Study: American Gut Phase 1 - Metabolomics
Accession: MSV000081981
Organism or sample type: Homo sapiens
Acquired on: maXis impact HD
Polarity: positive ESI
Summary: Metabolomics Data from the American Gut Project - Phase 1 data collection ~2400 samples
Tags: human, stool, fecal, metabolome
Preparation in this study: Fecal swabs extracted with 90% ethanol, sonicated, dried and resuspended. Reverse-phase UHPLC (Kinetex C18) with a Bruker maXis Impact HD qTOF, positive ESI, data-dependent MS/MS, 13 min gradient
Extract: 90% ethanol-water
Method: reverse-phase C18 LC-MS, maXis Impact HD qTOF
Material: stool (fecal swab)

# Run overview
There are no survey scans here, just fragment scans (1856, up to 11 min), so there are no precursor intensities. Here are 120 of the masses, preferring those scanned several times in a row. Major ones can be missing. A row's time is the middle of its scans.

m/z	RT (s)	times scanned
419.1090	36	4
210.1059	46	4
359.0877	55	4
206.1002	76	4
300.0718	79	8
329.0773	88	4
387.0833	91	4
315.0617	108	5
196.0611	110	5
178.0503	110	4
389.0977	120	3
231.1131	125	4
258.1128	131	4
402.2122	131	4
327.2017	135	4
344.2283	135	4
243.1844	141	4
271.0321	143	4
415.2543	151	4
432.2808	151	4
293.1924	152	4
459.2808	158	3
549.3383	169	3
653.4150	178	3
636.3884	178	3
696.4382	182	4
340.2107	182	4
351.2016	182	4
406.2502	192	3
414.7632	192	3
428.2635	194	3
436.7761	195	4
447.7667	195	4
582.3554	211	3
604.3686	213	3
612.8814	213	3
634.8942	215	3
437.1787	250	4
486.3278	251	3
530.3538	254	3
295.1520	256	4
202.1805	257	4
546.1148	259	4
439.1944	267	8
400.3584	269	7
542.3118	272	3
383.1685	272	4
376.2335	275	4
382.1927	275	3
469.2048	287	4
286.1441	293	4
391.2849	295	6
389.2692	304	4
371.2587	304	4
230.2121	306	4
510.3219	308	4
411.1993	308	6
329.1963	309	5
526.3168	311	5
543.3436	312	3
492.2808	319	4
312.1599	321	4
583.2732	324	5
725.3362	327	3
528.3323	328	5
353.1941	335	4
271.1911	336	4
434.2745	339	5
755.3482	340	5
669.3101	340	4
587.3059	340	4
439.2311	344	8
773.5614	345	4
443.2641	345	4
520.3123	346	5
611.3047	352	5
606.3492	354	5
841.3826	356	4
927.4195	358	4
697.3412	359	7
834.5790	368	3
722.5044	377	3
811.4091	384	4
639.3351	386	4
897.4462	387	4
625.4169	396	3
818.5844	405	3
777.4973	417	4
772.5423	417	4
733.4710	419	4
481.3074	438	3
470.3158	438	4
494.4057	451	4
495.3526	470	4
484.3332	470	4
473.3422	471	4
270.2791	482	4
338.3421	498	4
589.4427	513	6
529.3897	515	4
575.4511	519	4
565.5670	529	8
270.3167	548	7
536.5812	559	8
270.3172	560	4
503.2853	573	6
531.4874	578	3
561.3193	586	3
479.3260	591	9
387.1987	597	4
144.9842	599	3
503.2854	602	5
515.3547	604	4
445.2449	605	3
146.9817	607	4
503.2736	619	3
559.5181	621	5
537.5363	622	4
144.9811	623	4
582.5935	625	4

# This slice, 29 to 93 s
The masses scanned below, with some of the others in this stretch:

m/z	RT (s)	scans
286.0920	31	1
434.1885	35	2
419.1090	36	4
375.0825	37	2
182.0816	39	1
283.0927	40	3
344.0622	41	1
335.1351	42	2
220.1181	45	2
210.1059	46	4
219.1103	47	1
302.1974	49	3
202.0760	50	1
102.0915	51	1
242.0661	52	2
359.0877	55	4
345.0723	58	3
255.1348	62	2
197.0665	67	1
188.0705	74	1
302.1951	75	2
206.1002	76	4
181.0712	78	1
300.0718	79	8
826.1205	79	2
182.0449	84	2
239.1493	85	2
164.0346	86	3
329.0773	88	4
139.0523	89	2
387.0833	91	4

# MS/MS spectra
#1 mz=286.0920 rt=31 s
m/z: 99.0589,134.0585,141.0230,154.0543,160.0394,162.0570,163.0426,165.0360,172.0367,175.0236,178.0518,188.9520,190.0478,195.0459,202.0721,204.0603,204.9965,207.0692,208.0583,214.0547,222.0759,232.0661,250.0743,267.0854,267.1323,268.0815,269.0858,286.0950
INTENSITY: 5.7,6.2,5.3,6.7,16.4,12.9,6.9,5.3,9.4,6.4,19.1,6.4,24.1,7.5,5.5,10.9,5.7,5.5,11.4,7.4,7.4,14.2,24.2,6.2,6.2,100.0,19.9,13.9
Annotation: Tentative composition C12H16NO7+.
Fragment ions:
  286.0950 = C12H16NO7+ (precursor)
  268.0815 = C12H14NO6+ (H2O lost)
  222.0759 = C11H12NO4+ (CH2O2 + H2O lost)
  202.0721 = C8H12NO5+ (C4H4O2 lost)
  175.0236 = C6H7O6+
  160.0394 = C9H6NO2+

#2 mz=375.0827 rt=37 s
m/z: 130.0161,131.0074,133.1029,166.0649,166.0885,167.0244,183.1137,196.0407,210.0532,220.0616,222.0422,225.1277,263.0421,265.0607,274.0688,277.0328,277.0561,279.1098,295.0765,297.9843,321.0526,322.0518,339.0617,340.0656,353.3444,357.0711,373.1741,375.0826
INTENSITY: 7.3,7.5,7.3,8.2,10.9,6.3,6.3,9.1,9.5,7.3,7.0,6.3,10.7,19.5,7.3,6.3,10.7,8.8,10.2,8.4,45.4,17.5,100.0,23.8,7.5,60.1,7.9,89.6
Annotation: Tentative composition C17H15N2O8+.
Fragment ions:
  375.0826 = C17H15N2O8+ (precursor)
  357.0711 = C17H13N2O7+ (H2O lost)
  339.0617 = C17H11N2O6+ (2 H2O lost)
  321.0526 = C17H9N2O5+ (3 H2O lost)
  265.0607 = C15H9N2O3+
  263.0421 = C12H9NO6+•
  220.0616 = C11H10NO4+
  166.0649 = C12H8N+

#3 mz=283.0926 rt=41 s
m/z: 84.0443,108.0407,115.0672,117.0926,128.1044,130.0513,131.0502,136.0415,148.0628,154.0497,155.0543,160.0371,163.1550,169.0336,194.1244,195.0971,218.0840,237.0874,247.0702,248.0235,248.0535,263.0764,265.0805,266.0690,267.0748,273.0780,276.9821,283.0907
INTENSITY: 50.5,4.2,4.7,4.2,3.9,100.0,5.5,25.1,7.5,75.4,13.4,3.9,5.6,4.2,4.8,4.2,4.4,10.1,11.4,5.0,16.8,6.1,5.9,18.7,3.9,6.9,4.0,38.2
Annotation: Neutral losses: CH2O2 to 237.0874, C5H7NO3 to 154.0497. Small ions: 84.0443 C4H6NO+.

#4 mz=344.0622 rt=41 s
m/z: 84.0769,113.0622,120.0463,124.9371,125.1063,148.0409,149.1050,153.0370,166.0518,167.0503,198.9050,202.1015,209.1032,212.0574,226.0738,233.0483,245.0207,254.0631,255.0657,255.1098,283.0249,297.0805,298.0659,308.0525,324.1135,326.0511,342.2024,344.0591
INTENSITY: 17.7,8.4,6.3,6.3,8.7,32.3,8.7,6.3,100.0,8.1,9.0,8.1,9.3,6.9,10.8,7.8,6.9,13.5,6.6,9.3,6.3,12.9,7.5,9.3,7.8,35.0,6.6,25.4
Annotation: Neutral losses: H2O to 326.0511. Ranked ion formulas (unconfirmed): C10H16N3NaO7P+, score 0.35.

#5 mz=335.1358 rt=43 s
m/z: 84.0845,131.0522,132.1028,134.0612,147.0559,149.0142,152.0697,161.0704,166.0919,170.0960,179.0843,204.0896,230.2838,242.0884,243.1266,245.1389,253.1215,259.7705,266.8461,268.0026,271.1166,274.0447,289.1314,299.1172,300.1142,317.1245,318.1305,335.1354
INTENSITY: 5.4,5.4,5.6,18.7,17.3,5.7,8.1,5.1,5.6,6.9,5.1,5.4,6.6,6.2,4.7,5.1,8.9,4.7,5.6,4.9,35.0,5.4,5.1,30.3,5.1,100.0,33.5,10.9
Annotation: Neutral losses: H2O to 317.1245. Small ions: 170.0960 C12H12N+, 132.1028 C6H14NO2+.

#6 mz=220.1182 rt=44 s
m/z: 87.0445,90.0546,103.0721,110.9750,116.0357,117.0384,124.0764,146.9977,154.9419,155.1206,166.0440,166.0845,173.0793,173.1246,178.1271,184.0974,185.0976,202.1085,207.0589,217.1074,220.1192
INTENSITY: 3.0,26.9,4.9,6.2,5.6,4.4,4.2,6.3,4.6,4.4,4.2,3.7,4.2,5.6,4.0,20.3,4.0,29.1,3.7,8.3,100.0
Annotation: C9H18NO5+; most likely C9H17NO5 as [M+H]+. No structure assigned. This scan alone may not settle the call.
Fragment ions:
  220.1192 = C9H18NO5+ (precursor)
  202.1085 = C9H16NO4+ (H2O lost)
  184.0974 = C9H14NO3+ (2 H2O lost)
  124.0764 = C7H10NO+
  90.0546 = C3H8NO2+
  87.0445 = C4H7O2+
Possible structures for C9H17NO5 [M+H]+ (probability):
  pantothenic acid, CC(C)(CO)C(O)C(=O)NCCC(=O)O: 0.35
  Hyacinthacine c4, CC1C(O)C(O)C2C(O)C(O)C(CO)N12: 0.03
  not listed: 0.62

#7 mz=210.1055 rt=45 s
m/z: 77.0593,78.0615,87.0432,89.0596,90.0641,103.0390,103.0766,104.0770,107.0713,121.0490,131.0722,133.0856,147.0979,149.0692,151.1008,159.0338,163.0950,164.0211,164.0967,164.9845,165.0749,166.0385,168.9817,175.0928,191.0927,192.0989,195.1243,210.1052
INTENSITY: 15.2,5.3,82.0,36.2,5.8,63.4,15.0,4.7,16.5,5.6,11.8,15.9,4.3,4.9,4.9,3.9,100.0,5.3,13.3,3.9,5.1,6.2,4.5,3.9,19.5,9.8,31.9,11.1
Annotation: Unknown.

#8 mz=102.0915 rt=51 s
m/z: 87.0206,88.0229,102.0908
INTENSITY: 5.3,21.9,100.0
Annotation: The ion is C5H12NO+. This scan alone may not settle the call.

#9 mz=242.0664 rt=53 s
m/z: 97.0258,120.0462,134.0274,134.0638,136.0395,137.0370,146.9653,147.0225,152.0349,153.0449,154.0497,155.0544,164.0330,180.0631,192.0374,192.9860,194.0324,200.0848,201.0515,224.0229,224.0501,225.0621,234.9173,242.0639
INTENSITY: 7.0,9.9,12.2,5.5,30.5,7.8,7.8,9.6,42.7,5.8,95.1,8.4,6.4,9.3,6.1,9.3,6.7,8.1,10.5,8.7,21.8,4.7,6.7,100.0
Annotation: Ranked ion formulas (unconfirmed): C10H12NO6+, score 0.44.

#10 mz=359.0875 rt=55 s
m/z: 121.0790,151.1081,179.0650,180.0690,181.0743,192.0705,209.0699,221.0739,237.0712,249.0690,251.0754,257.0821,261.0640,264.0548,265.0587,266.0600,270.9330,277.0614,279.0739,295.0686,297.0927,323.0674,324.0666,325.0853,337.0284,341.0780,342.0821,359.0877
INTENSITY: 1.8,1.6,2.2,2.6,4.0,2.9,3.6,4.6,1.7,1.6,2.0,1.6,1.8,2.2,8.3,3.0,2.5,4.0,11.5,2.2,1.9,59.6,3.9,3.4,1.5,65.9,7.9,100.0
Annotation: C17H15N2O7+; most likely C17H14N2O7 as [M+H]+. No structure assigned.
Fragment ions:
  359.0877 = C17H15N2O7+ (precursor)
  341.0780 = C17H13N2O6+ (H2O lost)
  323.0674 = C17H11N2O5+ (2 H2O lost)
  279.0739 = C13H13NO6+•
  277.0614 = C16H9N2O3+
  265.0587 = C12H11NO6+•

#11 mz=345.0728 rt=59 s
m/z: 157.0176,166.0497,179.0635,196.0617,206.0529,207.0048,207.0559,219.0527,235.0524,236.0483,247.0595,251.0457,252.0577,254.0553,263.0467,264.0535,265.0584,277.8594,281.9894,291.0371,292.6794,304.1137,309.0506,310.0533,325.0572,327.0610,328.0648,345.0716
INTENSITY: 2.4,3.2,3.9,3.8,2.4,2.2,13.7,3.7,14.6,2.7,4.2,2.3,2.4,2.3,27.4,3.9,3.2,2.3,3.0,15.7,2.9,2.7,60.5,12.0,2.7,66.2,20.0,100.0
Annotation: C16H13N2O7+; most likely C16H12N2O7 as [M+H]+. No structure assigned.
Fragment ions:
  345.0716 = C16H13N2O7+ (precursor)
  327.0610 = C16H11N2O6+ (H2O lost)
  309.0506 = C16H9N2O5+ (2 H2O lost)
  291.0371 = C13H9NO7+•
  247.0595 = C13H11O5+ (C3H2N2O2 lost)
  207.0559 = C13H7N2O+
  166.0497 = C8H8NO3+

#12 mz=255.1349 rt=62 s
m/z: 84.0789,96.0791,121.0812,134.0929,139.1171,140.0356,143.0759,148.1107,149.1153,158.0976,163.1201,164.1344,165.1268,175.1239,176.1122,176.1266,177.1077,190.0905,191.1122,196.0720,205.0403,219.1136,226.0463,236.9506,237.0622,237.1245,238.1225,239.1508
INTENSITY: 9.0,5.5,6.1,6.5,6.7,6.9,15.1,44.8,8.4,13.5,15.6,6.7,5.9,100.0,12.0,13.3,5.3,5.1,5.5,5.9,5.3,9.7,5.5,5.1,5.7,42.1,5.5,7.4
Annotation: Tentatively pyrraline, NC(CCCCn1c(C=O)ccc1CO)C(=O)O or a related isomer (C12H18N2O4, [M+H]+). This scan alone may not settle the call.
Fragment ions:
  237.1245 = C12H17N2O3+ (H2O lost)
  219.1136 = C12H15N2O2+ (2 H2O lost)
  175.1239 = C11H15N2+ (CH4O4 lost)
  165.1268 = C11H17O+ (CH2N2O3 lost)
  158.0976 = C11H12N+
Possible structures for C12H18N2O4 [M+H]+ (probability):
  pyrraline, NC(CCCCn1c(C=O)ccc1CO)C(=O)O: 0.42
  not listed: 0.58

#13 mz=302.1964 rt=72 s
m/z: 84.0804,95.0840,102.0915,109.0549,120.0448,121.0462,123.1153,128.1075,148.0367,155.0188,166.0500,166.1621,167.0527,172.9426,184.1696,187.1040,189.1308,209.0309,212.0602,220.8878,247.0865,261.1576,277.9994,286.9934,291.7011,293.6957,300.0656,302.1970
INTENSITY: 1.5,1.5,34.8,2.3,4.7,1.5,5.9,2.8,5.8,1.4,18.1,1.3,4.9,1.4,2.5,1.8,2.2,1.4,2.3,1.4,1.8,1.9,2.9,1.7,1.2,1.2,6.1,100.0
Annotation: C15H28NO5+; most likely C15H27NO5 as [M+H]+. No structure assigned.
Fragment ions:
  302.1970 = C15H28NO5+ (precursor)
  184.1696 = C11H22NO+
  166.0500 = C8H8NO3+
  128.1075 = C7H14NO+
  120.0448 = C7H6NO+
  102.0915 = C5H12NO+
  84.0804 = C5H10N+
Possible structures for C15H27NO5 [M+H]+ (probability):
  CCON1C(C)(C)CC(OC(=O)CCC(=O)O)CC1(C)C: 0.10
  CC1(C)CC(OC(=O)CCC(=O)O)CC(C)(C)N1CCO: 0.07
  not listed: 0.83

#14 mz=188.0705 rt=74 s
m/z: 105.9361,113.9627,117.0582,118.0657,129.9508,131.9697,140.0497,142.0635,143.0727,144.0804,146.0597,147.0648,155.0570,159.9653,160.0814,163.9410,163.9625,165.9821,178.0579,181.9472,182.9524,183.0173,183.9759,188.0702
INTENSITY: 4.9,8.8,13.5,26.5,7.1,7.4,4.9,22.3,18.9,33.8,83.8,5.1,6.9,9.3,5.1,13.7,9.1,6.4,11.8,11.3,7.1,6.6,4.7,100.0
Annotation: The ion is C11H10NO2+.
Fragment ions:
  188.0702 = C11H10NO2+ (precursor)
  146.0597 = C9H8NO+ (C2H2O lost)
  144.0804 = C10H10N+ (CO2 lost)
  143.0727 = C10H9N+•
  140.0497 = C10H6N+ (CH4O2 lost)
  118.0657 = C8H8N+ (C3H2O2 lost)
  117.0582 = C8H7N+•

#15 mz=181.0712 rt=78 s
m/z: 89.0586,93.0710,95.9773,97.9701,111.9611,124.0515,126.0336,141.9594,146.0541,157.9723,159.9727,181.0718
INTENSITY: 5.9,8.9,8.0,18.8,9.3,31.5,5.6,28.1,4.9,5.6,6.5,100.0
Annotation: Tentative composition C7H9N4O2+. This scan alone may not settle the call.

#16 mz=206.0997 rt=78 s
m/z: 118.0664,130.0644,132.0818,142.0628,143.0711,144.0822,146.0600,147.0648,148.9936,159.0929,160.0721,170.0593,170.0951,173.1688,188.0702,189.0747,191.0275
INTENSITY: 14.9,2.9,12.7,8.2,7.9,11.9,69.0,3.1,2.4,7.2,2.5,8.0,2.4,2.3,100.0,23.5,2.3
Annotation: Small ions: 132.0818 C9H10N+.

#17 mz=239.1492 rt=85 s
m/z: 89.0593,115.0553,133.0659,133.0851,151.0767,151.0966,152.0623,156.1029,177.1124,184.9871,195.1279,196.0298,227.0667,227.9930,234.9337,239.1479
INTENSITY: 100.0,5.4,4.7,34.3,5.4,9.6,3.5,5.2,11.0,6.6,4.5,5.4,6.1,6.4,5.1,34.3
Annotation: Tentatively pentaethylene glycol, OCCOCCOCCOCCOCCO or a related isomer (C10H22O6, [M+H]+). This scan alone may not settle the call.
Fragment ions:
  239.1479 = C10H23O6+ (precursor)
  151.0966 = C6H15O4+ (C4H8O2 lost)
  115.0553 = C9H7+
  89.0593 = C4H9O2+
Possible structures for C10H22O6 [M+H]+ (probability):
  pentaethylene glycol, OCCOCCOCCOCCOCCO: 0.39
  not listed: 0.61

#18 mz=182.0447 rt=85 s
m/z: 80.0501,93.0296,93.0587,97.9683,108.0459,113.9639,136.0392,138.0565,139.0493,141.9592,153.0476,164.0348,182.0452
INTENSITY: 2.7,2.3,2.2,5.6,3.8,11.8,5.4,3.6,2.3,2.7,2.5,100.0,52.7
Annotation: C8H8NO4+; most likely C8H7NO4 as [M+H]+. No structure assigned.
Fragment ions:
  182.0452 = C8H8NO4+ (precursor)
  164.0348 = C8H6NO3+ (H2O lost)
  136.0392 = C7H6NO2+ (CH2O2 lost)

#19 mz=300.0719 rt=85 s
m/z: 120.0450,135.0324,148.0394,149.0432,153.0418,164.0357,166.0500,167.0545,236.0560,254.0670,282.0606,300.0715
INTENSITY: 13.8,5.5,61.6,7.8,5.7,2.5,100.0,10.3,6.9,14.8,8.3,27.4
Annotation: C12H14NO8+; most likely C12H13NO8 as [M+H]+. No structure assigned.
Fragment ions:
  300.0715 = C12H14NO8+ (precursor)
  282.0606 = C12H12NO7+ (H2O lost)
  254.0670 = C11H12NO6+ (CH2O2 lost)
  236.0560 = C11H10NO5+ (CH2O2 + H2O lost)
  166.0500 = C8H8NO3+
  148.0394 = C8H6NO2+
  120.0450 = C7H6NO+

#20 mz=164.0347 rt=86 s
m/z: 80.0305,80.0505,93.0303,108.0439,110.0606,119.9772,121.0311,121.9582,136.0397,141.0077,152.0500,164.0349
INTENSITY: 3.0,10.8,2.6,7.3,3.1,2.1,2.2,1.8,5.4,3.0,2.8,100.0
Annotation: C8H6NO3+; most likely C8H5NO3 as [M+H]+. No structure assigned.
Fragment ions:
  164.0349 = C8H6NO3+ (precursor)
  136.0397 = C7H6NO2+ (CO lost)
  108.0439 = C6H6NO+ (C2O2 lost)
  80.0505 = C5H6N+ (C3O3 lost)
Possible structures for C8H5NO3 [M+H]+ (probability):
  N-Hydroxyphthalimide, O=C1c2ccccc2C(=O)N1O: 0.21
  5-hydroxy-1,3-benzoxazole-4-carbaldehyde, O=Cc1c(O)ccc2ocnc12: 0.04
  not listed: 0.75

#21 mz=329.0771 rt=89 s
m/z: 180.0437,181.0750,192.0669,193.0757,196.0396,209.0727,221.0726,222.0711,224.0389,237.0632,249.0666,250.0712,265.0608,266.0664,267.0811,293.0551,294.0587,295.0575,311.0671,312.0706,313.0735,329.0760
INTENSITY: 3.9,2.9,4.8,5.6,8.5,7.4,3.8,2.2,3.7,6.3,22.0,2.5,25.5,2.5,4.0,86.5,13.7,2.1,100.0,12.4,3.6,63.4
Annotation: C16H13N2O6+; most likely C16H12N2O6 as [M+H]+. No structure assigned.
Fragment ions:
  329.0760 = C16H13N2O6+ (precursor)
  311.0671 = C16H11N2O5+ (H2O lost)
  293.0551 = C16H9N2O4+ (2 H2O lost)
  265.0608 = C15H9N2O3+ (CH2O2 + H2O lost)
  249.0666 = C15H9N2O2+ (CH4O4 lost)
  193.0757 = C13H9N2+
Possible structures for C16H12N2O6 [M+H]+ (probability):
  Actinocin, Cc1c2oc3c(C)ccc(C(=O)O)c3nc-2c(C(=O)O)c(N)c1=O: 0.11
  not listed: 0.89

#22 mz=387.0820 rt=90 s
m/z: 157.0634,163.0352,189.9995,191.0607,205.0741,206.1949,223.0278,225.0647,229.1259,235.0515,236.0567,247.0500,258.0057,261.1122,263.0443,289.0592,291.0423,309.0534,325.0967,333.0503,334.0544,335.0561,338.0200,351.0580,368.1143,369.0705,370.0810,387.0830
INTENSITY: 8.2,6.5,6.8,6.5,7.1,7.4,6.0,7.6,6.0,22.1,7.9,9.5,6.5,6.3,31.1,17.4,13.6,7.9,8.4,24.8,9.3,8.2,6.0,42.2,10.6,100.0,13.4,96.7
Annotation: Neutral losses: H2O to 369.0705, 3 H2O to 333.0503. Ranked ion formulas (unconfirmed): C16H14F3N2O6+, score 0.34; C16H16N2NaO8+, score 0.17; C16H17F2N2O5S+, score 0.11.

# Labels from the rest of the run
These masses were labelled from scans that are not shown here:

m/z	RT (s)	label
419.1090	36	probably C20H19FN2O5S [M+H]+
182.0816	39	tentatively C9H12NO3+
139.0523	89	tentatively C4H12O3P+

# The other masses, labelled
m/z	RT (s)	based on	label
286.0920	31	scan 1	tentatively C12H16NO7+
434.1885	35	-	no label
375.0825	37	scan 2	tentatively C17H15N2O8+
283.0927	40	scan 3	no label
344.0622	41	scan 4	no label
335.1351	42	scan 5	no label
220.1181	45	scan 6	probably C9H17NO5 [M+H]+
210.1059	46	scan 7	no label
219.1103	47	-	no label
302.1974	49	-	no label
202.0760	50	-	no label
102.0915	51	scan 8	probably C5H12NO+
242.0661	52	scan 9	no label
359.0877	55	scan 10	probably C17H14N2O7 [M+H]+
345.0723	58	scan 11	probably C16H12N2O7 [M+H]+
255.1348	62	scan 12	tentatively pyrraline or an isomer, C12H18N2O4 [M+H]+
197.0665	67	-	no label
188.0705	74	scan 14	C11H10NO2+
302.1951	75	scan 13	probably C15H27NO5 [M+H]+
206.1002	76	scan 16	no label
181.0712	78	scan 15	tentatively C7H9N4O2+
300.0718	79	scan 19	probably C12H13NO8 [M+H]+
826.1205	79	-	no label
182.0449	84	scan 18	probably C8H7NO4 [M+H]+
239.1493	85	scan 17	tentatively pentaethylene glycol or an isomer, C10H22O6 [M+H]+, usually a lab contaminant
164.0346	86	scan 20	probably C8H5NO3 [M+H]+
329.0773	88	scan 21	probably C16H12N2O6 [M+H]+
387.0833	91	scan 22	no label